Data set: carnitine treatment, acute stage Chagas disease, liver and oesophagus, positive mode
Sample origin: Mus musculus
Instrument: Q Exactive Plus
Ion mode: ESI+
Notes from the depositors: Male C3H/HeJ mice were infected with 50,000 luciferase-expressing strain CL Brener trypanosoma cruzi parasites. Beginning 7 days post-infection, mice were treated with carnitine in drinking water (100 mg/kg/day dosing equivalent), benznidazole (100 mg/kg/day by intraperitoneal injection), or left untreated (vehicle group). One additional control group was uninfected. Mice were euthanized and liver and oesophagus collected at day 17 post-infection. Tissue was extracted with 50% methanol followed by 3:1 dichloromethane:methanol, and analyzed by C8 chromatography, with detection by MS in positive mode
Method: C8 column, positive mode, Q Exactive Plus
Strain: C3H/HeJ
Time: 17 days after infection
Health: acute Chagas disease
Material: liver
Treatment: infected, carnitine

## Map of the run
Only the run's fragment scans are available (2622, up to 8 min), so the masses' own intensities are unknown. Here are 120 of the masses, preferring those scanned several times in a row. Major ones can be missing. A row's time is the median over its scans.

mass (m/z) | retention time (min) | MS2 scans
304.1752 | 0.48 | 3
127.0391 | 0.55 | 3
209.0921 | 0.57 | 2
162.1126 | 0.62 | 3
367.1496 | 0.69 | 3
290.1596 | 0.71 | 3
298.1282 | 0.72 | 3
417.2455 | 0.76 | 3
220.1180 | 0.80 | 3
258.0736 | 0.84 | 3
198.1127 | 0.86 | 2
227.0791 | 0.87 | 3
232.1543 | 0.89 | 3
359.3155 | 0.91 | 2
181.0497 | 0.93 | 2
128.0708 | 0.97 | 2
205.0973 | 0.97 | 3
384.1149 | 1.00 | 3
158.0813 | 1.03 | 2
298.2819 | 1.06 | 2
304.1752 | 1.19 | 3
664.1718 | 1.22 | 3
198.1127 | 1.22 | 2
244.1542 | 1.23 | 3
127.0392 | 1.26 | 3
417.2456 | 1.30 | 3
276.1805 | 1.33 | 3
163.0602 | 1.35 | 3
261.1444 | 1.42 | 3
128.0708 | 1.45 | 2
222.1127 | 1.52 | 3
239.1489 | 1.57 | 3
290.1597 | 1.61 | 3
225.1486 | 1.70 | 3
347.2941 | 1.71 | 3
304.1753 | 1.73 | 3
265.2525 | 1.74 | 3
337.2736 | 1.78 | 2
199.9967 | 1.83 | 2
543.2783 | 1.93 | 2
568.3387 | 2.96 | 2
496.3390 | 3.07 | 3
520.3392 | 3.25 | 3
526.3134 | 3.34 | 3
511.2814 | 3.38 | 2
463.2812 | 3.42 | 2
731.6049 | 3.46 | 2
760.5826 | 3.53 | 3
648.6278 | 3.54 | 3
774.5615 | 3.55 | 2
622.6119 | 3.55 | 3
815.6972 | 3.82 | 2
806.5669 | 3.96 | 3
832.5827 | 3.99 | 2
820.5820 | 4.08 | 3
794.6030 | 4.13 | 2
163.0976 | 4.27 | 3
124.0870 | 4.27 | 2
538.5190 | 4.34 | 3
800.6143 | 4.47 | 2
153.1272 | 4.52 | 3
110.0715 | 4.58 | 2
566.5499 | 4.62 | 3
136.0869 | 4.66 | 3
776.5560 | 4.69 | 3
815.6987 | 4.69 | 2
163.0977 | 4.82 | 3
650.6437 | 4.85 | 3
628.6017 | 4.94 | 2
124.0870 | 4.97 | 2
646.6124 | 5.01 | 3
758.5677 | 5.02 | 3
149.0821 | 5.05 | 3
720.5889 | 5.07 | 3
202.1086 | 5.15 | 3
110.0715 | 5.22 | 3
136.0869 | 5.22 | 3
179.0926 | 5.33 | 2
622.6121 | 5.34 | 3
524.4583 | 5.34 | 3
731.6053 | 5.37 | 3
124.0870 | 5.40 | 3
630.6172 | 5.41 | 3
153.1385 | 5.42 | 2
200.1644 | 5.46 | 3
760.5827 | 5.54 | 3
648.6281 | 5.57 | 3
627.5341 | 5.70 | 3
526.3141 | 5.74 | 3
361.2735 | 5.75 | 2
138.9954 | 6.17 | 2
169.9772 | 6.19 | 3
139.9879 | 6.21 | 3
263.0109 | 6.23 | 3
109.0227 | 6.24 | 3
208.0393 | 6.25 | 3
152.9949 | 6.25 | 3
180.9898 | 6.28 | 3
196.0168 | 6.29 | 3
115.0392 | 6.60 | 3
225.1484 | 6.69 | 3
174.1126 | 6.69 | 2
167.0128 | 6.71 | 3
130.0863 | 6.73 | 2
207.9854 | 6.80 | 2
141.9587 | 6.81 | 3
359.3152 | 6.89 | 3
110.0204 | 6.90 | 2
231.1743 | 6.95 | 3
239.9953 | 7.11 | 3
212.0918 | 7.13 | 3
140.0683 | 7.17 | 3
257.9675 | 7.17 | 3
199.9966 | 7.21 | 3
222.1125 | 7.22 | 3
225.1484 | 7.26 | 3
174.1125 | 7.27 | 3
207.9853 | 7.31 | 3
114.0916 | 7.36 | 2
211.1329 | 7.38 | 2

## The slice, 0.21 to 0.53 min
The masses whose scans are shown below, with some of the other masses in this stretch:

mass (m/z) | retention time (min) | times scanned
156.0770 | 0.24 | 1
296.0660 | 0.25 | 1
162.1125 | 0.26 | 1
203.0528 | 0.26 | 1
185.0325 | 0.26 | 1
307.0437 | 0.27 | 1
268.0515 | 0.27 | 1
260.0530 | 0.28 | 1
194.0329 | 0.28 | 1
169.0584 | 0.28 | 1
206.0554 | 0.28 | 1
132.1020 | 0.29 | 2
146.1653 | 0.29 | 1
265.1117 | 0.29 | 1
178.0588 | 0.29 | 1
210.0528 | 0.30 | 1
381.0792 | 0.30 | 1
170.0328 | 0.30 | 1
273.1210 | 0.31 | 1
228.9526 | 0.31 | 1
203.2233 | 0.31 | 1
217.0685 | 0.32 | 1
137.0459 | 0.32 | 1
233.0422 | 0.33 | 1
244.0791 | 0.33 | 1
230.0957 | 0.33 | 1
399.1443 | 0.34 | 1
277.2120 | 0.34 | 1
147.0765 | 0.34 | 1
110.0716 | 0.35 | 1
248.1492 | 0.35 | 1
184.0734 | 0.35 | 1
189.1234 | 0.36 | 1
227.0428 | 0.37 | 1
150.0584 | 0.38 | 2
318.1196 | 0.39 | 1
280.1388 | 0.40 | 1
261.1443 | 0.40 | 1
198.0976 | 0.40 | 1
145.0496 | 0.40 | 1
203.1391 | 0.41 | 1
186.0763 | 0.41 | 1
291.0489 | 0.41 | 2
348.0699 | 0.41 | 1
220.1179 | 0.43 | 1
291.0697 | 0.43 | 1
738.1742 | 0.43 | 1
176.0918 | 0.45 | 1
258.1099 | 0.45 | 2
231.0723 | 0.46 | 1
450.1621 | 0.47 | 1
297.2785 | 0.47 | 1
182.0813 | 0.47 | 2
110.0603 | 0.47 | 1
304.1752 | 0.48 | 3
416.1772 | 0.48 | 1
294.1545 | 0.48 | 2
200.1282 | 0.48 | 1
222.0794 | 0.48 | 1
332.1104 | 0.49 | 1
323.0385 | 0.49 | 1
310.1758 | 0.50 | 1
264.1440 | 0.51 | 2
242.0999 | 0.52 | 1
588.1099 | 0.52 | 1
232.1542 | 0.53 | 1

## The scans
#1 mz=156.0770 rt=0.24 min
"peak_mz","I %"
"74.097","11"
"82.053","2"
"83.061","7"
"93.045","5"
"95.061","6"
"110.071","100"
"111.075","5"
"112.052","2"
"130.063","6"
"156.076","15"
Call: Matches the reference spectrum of histidine. Formula C6H9N3O2, ion [M+H]+, structure NC(Cc1cnc[nH]1)C(=O)O. Compound class: Organic acids and derivatives / Carboxylic acids and derivatives.
Peak assignments: 83.061 C4H7N2+ (piece *Cc1cnc[nH]1); 93.045 C5H5N2+ loss of CH5NO2; 95.061 C5H7N2+ loss of CH3NO2; 110.071 C5H8N3+ histidine immonium; 156.076 C6H10N3O2+ (precursor)

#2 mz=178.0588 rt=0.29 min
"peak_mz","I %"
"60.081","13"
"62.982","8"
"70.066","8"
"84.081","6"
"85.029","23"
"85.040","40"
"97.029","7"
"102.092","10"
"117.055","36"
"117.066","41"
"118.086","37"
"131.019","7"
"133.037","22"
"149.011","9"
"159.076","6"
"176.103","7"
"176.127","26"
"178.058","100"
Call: Appears at about the same time as scan 1, and the two masses fit one molecule, C6H9N3O2, as [M+H]+ there and [M+Na]+ here. [M+Na]+ of C6H9N3O2, probably histidine, NC(Cc1c[nH]cn1)C(=O)O.

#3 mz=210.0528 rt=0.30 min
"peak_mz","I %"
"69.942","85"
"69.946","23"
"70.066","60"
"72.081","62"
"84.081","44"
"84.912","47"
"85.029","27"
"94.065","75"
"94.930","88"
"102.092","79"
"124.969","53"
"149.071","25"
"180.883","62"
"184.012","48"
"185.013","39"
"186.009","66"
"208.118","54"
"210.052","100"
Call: Best ion formula, uncertain: C8H13KNO3+. This ion alone may not settle the call.

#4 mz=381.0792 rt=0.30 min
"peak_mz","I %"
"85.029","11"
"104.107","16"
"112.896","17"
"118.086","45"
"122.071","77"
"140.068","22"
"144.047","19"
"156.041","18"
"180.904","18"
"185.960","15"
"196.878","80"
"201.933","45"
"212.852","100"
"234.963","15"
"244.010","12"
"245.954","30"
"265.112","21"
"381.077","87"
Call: By mass alone: 122.071 C6H8N3+, 118.086 C5H12NO2+, 104.107 C5H14NO+, 85.029 C4H5O2+. Possible markers: 104.107 (choline).

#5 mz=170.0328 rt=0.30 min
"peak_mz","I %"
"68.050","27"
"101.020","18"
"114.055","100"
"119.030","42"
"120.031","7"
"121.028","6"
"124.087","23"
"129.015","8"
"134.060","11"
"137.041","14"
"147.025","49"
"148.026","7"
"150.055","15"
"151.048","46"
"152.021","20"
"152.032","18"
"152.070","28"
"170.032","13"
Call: Not annotated.

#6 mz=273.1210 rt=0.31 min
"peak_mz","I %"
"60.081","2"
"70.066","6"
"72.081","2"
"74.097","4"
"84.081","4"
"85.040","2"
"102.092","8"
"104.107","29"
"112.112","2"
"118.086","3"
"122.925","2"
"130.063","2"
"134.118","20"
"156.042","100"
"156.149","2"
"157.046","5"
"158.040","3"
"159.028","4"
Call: By mass alone: 134.118 C6H16NO2+, 104.107 C5H14NO+, 102.092 C5H12NO+, 70.066 C4H8N+. Possible markers: 104.107 (choline).

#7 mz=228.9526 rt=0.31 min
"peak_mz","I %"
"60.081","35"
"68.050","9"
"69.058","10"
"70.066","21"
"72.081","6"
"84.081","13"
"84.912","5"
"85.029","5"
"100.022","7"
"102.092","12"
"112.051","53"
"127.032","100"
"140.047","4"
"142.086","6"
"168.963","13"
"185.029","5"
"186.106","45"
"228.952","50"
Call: Unassigned.

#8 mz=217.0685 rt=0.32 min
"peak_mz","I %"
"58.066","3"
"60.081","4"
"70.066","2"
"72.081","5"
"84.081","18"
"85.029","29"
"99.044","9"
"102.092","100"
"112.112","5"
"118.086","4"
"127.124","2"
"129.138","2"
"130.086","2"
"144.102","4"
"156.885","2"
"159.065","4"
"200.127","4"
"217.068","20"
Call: Unassigned.

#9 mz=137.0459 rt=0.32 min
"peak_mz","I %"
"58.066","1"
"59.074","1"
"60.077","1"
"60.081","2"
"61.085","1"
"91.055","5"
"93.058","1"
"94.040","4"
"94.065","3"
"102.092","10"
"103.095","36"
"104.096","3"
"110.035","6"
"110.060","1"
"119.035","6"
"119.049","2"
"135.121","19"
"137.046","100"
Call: Ion formula C5H5N4O+; adduct and structure open.

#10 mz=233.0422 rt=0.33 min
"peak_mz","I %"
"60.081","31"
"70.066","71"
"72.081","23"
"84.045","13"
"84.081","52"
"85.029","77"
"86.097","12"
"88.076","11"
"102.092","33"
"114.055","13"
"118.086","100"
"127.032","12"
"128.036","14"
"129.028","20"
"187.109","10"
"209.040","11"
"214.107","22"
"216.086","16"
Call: By mass alone: 114.055 C5H8NO2+, 88.076 C4H10NO+, 85.029 C4H5O2+, 84.081 C5H10N+, 84.045 C4H6NO+, 72.081 C4H10N+, 70.066 C4H8N+. Possible markers: 85.029 (the acylcarnitine marker), 84.081 (lysine or pipecolate immonium), 70.066 (proline immonium).

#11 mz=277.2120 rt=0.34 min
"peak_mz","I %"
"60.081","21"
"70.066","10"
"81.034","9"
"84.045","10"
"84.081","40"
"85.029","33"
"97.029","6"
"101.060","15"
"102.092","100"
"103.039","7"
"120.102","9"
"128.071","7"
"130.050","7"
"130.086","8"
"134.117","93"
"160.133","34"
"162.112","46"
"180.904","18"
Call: By mass alone: 134.117 C6H16NO2+, 120.102 C5H14NO2+, 103.039 C4H7O3+, 102.092 C5H12NO+, 101.060 C5H9O2+, 84.081 C5H10N+, 70.066 C4H8N+, 60.081 C3H10N+. Possible markers: 84.081 (lysine or pipecolate immonium). Formula candidates: C13H29N2O4+ 0.38.

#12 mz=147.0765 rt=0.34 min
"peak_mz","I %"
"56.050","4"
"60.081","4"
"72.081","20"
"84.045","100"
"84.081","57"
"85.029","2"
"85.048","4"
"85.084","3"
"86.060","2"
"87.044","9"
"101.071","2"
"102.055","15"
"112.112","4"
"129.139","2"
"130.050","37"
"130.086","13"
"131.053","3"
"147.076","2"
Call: [M+H]+ of C5H10N2O3, probably Glutamine, NC(=O)CCC(N)C(=O)O. (p = 0.88). Likely class: Carboxylic acids and derivatives.
Chance of each structure for C5H10N2O3 [M+H]+: Glutamine, NC(=O)CCC(N)C(=O)O 88%; none of these 12%
Peak assignments: 60.081 C3H10N+ loss of C2HNO3; 72.081 C4H10N+ loss of CHNO3; 84.045 C4H6NO+ loss of CH5NO2; 87.044 C4H7O2+ loss of CH4N2O; 102.055 C4H8NO2+ loss of CH3NO; 130.050 C5H8NO3+ loss of NH3; 147.076 C5H11N2O3+ (precursor)

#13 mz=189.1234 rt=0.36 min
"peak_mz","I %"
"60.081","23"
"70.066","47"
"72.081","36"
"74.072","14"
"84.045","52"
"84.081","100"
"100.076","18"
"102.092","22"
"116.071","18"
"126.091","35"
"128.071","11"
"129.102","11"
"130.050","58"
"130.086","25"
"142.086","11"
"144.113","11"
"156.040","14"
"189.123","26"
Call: Likely formula C8H16N2O3 ([M+H]+, ion C8H17N2O3+). (p = 0.84). Likely class: Carboxylic acids and derivatives.
Chance of each structure for C8H16N2O3 [M+H]+: N-alpha-acetyllysine, CC(=O)NC(CCCCN)C(=O)O 20%; none of these 80%
Peak assignments: 60.081 C3H10N+ loss of C5H7NO3; 70.066 C4H8N+ loss of C4H9NO3; 72.081 C4H10N+ loss of C4H7NO3; 84.045 C4H6NO+ loss of C4H11NO2; 84.081 C5H10N+ loss of C3H7NO3; 100.076 C5H10NO+ loss of C3H7NO2; 102.092 C5H12NO+ loss of C3H5NO2; 116.071 C5H10NO2+ loss of C3H7NO; 126.091 C7H12NO+ loss of CH5NO2; 128.071 C6H10NO2+ loss of C2H7NO; 129.102 C6H13N2O+ loss of C2H4O2; 130.050 C5H8NO3+ loss of C3H9N; 130.086 C6H12NO2+ loss of C2H5NO; 142.086 C7H12NO2+ loss of CH5NO; 189.123 C8H17N2O3+ (precursor)

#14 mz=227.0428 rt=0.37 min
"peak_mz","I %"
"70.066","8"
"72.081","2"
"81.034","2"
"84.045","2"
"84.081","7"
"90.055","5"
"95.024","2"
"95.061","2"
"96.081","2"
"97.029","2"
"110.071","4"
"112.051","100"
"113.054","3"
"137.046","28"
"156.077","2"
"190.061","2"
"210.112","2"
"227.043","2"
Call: By mass alone: 112.051 C4H6N3O+, 90.055 C3H8NO2+, 70.066 C4H8N+.

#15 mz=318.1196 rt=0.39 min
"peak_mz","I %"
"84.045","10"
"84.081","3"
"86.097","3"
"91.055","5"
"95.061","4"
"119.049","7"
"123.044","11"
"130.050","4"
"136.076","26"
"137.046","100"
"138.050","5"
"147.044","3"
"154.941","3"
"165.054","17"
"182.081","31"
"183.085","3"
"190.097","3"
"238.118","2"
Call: By mass alone: 84.045 C4H6NO+. Formula candidates: C14H24NO3S2+ 0.10.

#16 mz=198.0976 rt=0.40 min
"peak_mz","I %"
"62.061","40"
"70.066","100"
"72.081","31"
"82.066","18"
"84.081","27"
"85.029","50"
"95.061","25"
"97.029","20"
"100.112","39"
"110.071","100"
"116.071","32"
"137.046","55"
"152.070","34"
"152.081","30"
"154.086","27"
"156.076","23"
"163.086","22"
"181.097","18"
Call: Best ion formula, uncertain: C6H16NO6+. A better scan would help confirm this. (p = 0.65).
Peak assignments: 85.029 C4H5O2+; 97.029 C5H5O2+; 137.046 C4H9O5+ loss of C2H7NO

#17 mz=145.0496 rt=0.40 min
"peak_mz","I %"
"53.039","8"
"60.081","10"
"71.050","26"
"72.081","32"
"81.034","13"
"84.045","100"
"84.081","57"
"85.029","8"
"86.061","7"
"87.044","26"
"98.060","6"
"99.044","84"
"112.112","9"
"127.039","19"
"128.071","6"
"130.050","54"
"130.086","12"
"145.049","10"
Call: Losses from the precursor: H2O to 127.039, CH2O2 to 99.044, CH2O2 + H2O to 81.034, C2H2O3 to 71.050. By mass alone: 99.044 C5H7O2+, 87.044 C4H7O2+, 85.029 C4H5O2+, 84.045 C4H6NO+, 81.034 C5H5O+, 71.050 C4H7O+, 53.039 C4H5+. Possible markers: 84.045 (glutamate or glutamine fragment).

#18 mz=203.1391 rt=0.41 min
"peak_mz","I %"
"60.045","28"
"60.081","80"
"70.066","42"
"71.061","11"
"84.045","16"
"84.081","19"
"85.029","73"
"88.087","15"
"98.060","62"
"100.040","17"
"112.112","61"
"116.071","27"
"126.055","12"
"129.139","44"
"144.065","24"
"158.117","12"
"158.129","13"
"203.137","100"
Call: Losses from the precursor: CH3NO to 158.117, C3H9N to 144.065, C2H2O3 to 129.139. Formula candidates: C9H19N2O3+ 0.80. Assuming C9H19N2O3+: fragments: 158.117 C8H16NO2+, 144.065 C6H10NO3+, 129.139 C7H17N2+, 126.055 C6H8NO2+, 116.071 C5H10NO2+, 112.112 C7H14N+, 100.040 C4H6NO2+, 98.060 C5H8NO+, 85.029 C4H5O2+, 84.081 C5H10N+, 84.045 C4H6NO+, 71.061 C3H7N2+, 70.066 C4H8N+, 60.081 C3H10N+, 60.045 C2H6NO+.

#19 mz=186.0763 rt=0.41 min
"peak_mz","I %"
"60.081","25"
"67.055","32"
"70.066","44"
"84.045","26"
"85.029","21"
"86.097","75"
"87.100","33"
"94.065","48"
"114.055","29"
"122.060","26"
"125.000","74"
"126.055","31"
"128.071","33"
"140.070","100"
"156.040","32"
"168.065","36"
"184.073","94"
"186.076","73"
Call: Losses from the precursor: H2O to 168.065, CH2O2 to 140.070, C2H4O2 to 126.055, CH2O2 + H2O to 122.060. By mass alone: 114.055 C5H8NO2+, 94.065 C6H8N+, 85.029 C4H5O2+, 84.045 C4H6NO+, 70.066 C4H8N+, 67.055 C5H7+, 60.081 C3H10N+. Possible markers: 85.029 (the acylcarnitine marker), 84.045 (glutamate or glutamine fragment), 70.066 (proline immonium).

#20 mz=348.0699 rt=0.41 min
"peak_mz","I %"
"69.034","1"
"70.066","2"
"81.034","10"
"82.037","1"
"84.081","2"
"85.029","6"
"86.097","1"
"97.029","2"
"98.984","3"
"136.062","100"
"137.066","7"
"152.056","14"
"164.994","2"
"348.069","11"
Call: [M+H]+ of C10H14N5O7P; probably 3'-AMP, Nc1ncnc2c1ncn2C1OC(CO)C(OP(=O)(O)O)C1O or a near isomer. (p = 0.88). Likely class: Purine nucleotides.
Chance of each structure for C10H14N5O7P [M+H]+: 3'-AMP, Nc1ncnc2c1ncn2C1OC(CO)C(OP(=O)(O)O)C1O 44%; 2'-Adenylic acid, Nc1ncnc2c1ncn2C1OC(CO)C(O)C1OP(=O)(O)O 14%; adenosine 5'-monophosphate, Nc1ncnc2c1ncn2C1OC(COP(=O)(O)O)C(O)C1O 5%; none of these 37%
Peak assignments: 81.034 C5H5O+; 85.029 C4H5O2+; 348.069 C10H15N5O7P+ (precursor)

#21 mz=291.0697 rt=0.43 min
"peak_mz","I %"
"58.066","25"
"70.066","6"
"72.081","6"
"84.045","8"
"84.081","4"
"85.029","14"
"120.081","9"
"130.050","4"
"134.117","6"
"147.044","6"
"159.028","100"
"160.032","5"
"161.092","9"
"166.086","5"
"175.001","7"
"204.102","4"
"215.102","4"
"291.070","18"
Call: Tentatively Inosine, O=c1nc[nH]c2c1ncn2C1OC(CO)C(O)C1O (C10H12N4O5, [M+Na]+). (p = 0.51). Likely class: Purine nucleosides.
Chance of each structure for C10H12N4O5 [M+Na]+: Inosine, O=c1nc[nH]c2c1ncn2C1OC(CO)C(O)C1O 51%; O=C1N=CN=C2C1C=NN2C1OC(CO)C(O)C1O 3%; none of these 46%
Peak assignments: 58.066 C3H8N+; 70.066 C4H8N+; 72.081 C4H10N+; 84.045 C4H6NO+; 84.081 C5H10N+; 85.029 C4H5O2+; 120.081 C8H10N+ loss of C2H2N3NaO5; 159.028 C5H4N4NaO+ loss of C5H8O4; 166.086 C9H12NO2+ loss of CN3NaO3; 175.001 C7H4NaO4+ loss of C3H8N4O; 291.070 C10H12N4NaO5+ (precursor)

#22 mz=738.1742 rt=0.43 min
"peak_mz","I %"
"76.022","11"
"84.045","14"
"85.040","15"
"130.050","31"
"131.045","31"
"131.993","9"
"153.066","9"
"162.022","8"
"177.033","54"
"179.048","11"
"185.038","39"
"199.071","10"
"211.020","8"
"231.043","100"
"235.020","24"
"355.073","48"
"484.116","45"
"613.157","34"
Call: By mass alone: 130.050 C5H8NO3+, 85.040 C3H5N2O+, 84.045 C4H6NO+.

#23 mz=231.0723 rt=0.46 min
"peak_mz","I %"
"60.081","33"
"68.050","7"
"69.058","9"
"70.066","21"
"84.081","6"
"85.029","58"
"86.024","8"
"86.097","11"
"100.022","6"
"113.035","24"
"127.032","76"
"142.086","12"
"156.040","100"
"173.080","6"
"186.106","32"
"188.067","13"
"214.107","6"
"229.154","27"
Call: Best ion formula, uncertain: C7H11N4O5+. The call may need more than this one scan. (p = 0.82).
Peak assignments: 68.050 C4H6N+ loss of C3H5N3O5; 70.066 C4H8N+ loss of C3H3N3O5; 84.081 C5H10N+ loss of C2HN3O5; 85.029 C4H5O2+ loss of C3H6N4O3; 86.024 C3H4NO2+ loss of C4H7N3O3; 113.035 C4H5N2O2+ loss of C3H6N2O3; 156.040 C5H6N3O3+ loss of C2H5NO2; 188.067 C6H10N3O4+ loss of HNCO

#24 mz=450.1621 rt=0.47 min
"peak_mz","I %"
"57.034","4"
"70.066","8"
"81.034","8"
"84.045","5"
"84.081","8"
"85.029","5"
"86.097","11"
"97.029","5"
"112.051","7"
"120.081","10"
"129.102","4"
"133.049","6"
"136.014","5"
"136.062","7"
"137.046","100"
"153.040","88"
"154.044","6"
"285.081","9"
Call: By mass alone: 120.081 C8H10N+, 112.051 C4H6N3O+, 86.097 C5H12N+, 84.081 C5H10N+, 81.034 C5H5O+, 70.066 C4H8N+.

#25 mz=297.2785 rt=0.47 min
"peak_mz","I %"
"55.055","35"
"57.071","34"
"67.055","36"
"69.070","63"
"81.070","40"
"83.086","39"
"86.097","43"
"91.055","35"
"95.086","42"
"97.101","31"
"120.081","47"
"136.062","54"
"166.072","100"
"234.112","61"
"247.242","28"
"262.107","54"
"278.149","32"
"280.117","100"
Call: By mass alone: 97.101 C7H13+, 95.086 C7H11+, 91.055 C7H7+, 86.097 C5H12N+, 83.086 C6H11+, 81.070 C6H9+, 69.070 C5H9+, 67.055 C5H7+, 57.071 C4H9+, 55.055 C4H7+. Possible markers: 91.055 (benzyl or tropylium), 86.097 (leucine or isoleucine immonium).

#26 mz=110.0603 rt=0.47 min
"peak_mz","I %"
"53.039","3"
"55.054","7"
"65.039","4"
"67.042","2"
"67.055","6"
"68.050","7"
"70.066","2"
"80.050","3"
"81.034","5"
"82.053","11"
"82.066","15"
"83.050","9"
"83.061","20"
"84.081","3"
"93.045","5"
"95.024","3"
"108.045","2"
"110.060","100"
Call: Ion formula C6H8NO+; adduct and structure open. A better scan would help confirm this. (p = 0.98).
Peak assignments: 53.039 C4H5+ loss of C2H3NO; 55.054 C4H7+ loss of C2HNO; 65.039 C5H5+ loss of CH3NO; 67.055 C5H7+ loss of HNCO; 68.050 C4H6N+ loss of C2H2O; 80.050 C5H6N+ loss of CH2O; 81.034 C5H5O+ loss of CH3N; 82.066 C5H8N+ loss of CO; 83.050 C5H7O+ loss of HCN; 110.060 C6H8NO+ (precursor)

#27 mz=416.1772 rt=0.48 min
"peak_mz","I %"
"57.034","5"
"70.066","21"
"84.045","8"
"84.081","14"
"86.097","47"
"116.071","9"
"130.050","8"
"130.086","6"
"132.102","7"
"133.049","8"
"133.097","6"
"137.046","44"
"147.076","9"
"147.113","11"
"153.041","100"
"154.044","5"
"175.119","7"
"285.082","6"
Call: By mass alone: 147.113 C6H15N2O2+, 147.076 C5H11N2O3+, 133.097 C5H13N2O2+, 130.050 C5H8NO3+, 116.071 C5H10NO2+, 86.097 C5H12N+, 84.081 C5H10N+, 84.045 C4H6NO+, 70.066 C4H8N+, 57.034 C3H5O+. Possible markers: 86.097 (leucine or isoleucine immonium), 70.066 (proline immonium). Formula candidates: C16H26N5O8+ 0.18.

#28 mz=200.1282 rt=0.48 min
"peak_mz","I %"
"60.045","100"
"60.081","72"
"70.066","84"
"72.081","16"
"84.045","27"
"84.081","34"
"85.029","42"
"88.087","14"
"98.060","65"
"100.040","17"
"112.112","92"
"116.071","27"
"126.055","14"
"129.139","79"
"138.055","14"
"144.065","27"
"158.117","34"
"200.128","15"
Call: Likely formula C10H17NO3 ([M+H]+, ion C10H18NO3+). (p = 0.72).
Peak assignments: 60.045 C2H6NO+ loss of C8H12O2; 60.081 C3H10N+ loss of C7H8O3; 70.066 C4H8N+ loss of C6H10O3; 72.081 C4H10N+ loss of C6H8O3; 84.045 C4H6NO+ loss of C6H12O2; 84.081 C5H10N+ loss of C5H8O3; 85.029 C4H5O2+ loss of C6H13NO; 98.060 C5H8NO+ loss of C5H10O2; 100.040 C4H6NO2+ loss of C6H12O; 112.112 C7H14N+ loss of C3H4O3; 116.071 C5H10NO2+ loss of C5H8O; 126.055 C6H8NO2+ loss of C4H10O; 138.055 C7H8NO2+; 144.065 C6H10NO3+ loss of C4H8; 158.117 C8H16NO2+ loss of C2H2O; 200.128 C10H18NO3+ (precursor)

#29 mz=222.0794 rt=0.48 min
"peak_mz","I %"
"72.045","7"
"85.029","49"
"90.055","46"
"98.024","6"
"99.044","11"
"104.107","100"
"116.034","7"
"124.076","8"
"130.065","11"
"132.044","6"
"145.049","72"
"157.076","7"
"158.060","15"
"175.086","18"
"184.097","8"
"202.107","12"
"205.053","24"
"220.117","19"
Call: Best ion formula, uncertain: C8H16NO4S+. The call may need more than this one scan. (p = 0.82).
Peak assignments: 85.029 C4H5O2+ loss of C4H11NO2S; 99.044 C5H7O2+ loss of C3H9NO2S; 145.049 C6H9O4+ loss of C2H7NS; 205.053 C8H13O4S+ loss of NH3

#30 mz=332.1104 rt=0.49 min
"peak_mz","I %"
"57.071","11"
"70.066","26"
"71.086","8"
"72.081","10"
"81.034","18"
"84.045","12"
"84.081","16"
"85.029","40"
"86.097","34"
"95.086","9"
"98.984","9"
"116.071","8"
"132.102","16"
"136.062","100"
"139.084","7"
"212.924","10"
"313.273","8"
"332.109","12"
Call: Best ion formula, uncertain: C12H23KNO7+. This ion alone may not settle the call. (p = 0.70).
Peak assignments: 57.071 C4H9+; 70.066 C4H8N+; 71.086 C5H11+; 72.081 C4H10N+; 81.034 C5H5O+; 84.045 C4H6NO+; 84.081 C5H10N+; 85.029 C4H5O2+; 86.097 C5H12N+; 95.086 C7H11+; 98.984 C2H4KO2+; 116.071 C5H10NO2+; 132.102 C6H14NO2+; 332.109 C12H23KNO7+ (precursor)

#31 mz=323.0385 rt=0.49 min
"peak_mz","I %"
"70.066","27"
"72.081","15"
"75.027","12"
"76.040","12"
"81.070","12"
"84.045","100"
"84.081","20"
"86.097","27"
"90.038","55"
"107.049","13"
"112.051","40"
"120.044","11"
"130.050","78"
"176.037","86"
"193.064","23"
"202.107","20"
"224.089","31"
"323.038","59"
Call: By mass alone: 130.050 C5H8NO3+, 112.051 C4H6N3O+, 107.049 C7H7O+, 86.097 C5H12N+, 84.081 C5H10N+, 84.045 C4H6NO+, 81.070 C6H9+, 76.040 C2H6NO2+, 72.081 C4H10N+, 70.066 C4H8N+. Possible markers: 86.097 (leucine or isoleucine immonium), 84.081 (lysine or pipecolate immonium), 84.045 (glutamate or glutamine fragment). Formula candidates: C8H12N4O8P+ 0.19.

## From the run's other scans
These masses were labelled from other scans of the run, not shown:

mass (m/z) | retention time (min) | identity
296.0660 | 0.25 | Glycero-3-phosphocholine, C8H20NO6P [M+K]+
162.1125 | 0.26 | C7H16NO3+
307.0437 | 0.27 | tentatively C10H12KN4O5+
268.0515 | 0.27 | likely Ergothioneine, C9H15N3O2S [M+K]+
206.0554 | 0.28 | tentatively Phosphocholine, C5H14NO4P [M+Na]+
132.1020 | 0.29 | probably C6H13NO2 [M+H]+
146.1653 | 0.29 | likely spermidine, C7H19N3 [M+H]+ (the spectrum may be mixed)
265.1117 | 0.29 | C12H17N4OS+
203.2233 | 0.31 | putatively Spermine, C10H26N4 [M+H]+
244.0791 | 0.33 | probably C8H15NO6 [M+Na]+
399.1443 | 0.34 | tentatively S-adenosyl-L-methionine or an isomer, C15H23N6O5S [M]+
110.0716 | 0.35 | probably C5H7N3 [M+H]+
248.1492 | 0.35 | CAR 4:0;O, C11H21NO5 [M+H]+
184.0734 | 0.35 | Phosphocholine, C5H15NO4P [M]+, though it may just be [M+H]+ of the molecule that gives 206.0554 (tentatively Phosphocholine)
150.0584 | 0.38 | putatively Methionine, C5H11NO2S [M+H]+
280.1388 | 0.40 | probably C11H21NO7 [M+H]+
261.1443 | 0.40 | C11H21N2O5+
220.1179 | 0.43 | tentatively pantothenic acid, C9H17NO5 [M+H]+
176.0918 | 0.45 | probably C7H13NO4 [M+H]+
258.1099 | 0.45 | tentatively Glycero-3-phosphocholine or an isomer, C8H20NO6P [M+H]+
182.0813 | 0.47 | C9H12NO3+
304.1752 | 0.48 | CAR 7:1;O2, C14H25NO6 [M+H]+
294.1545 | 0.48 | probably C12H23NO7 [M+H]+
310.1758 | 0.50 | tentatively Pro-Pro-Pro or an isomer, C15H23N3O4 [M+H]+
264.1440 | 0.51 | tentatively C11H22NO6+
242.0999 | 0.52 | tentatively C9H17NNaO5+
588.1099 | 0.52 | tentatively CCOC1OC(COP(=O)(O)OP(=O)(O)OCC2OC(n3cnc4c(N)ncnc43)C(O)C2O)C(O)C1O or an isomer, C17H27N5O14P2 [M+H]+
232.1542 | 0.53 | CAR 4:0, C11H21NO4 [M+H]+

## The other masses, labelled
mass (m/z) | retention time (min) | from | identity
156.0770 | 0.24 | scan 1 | putatively histidine, C6H9N3O2 [M+H]+
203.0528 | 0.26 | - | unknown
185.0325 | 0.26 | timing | probably [M+K]+ of the molecule that gives 147.0765 (likely Glutamine)
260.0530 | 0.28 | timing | probably [M+K]+ of the molecule that gives 244.0791 (C8H15NO6)
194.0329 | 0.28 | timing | probably [M+K]+ of the molecule that gives 156.0770 (putatively histidine)
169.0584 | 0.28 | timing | probably [M+Na]+ of the molecule that gives 147.0765 (likely Glutamine)
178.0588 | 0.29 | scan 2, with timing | probably [M+Na]+ of the molecule that gives 156.0770 (putatively histidine)
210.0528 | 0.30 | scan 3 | tentatively C8H13KNO3+
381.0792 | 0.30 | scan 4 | unknown
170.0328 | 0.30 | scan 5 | unknown
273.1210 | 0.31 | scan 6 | unknown
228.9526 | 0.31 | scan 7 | unknown
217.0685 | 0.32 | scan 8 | unknown
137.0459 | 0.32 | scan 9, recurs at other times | probably C5H5N4O+ (perhaps background, or a peak's tail)
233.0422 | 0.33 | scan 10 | unknown
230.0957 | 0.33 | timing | probably [M+H]+ of the molecule that gives 268.0515 (likely Ergothioneine)
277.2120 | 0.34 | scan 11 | unknown
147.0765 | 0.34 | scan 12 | likely Glutamine, C5H10N2O3 [M+H]+
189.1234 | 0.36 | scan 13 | probably C8H16N2O3 [M+H]+
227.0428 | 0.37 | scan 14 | unknown
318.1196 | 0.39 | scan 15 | unknown
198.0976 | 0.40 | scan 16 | tentatively C6H16NO6+
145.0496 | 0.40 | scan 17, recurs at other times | unknown (perhaps background, or a peak's tail)
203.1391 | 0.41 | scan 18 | unknown
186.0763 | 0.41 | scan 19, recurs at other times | unknown (perhaps background, or a peak's tail)
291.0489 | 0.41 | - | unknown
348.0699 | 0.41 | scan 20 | likely 3'-AMP or an isomer, C10H14N5O7P [M+H]+
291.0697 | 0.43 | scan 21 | tentatively Inosine, C10H12N4O5 [M+Na]+
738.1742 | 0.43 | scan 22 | unknown
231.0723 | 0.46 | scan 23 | tentatively C7H11N4O5+
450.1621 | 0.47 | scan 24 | unknown
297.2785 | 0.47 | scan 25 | unknown
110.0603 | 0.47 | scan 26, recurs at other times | probably C6H8NO+ (perhaps background, or a peak's tail)
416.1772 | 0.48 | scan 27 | unknown
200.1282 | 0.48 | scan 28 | probably C10H17NO3 [M+H]+
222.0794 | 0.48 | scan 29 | tentatively C8H16NO4S+
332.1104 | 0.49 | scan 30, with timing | probably [M+K]+ of the molecule that gives 294.1545 (C12H23NO7)
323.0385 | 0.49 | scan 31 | unknown

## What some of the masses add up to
- At 0.24 min, 3 masses probably come from one molecule, putatively histidine (C6H9N3O2): 156.0770 [M+H]+, 178.0588 [M+Na]+ and 194.0329 [M+K]+.
- At 0.27 min, 2 masses probably come from one molecule, likely Ergothioneine (C9H15N3O2S): 268.0515 [M+K]+ and 230.0957 [M+H]+.
- At 0.33 min, 2 masses probably come from one molecule, C8H15NO6: 244.0791 [M+Na]+ and 260.0530 [M+K]+.
- At 0.34 min, 3 masses probably come from one molecule, likely Glutamine (C5H10N2O3): 147.0765 [M+H]+, 169.0584 [M+Na]+ and 185.0325 [M+K]+.
- At 0.48 min, 2 masses probably come from one molecule, C12H23NO7: 294.1545 [M+H]+ and 332.1104 [M+K]+.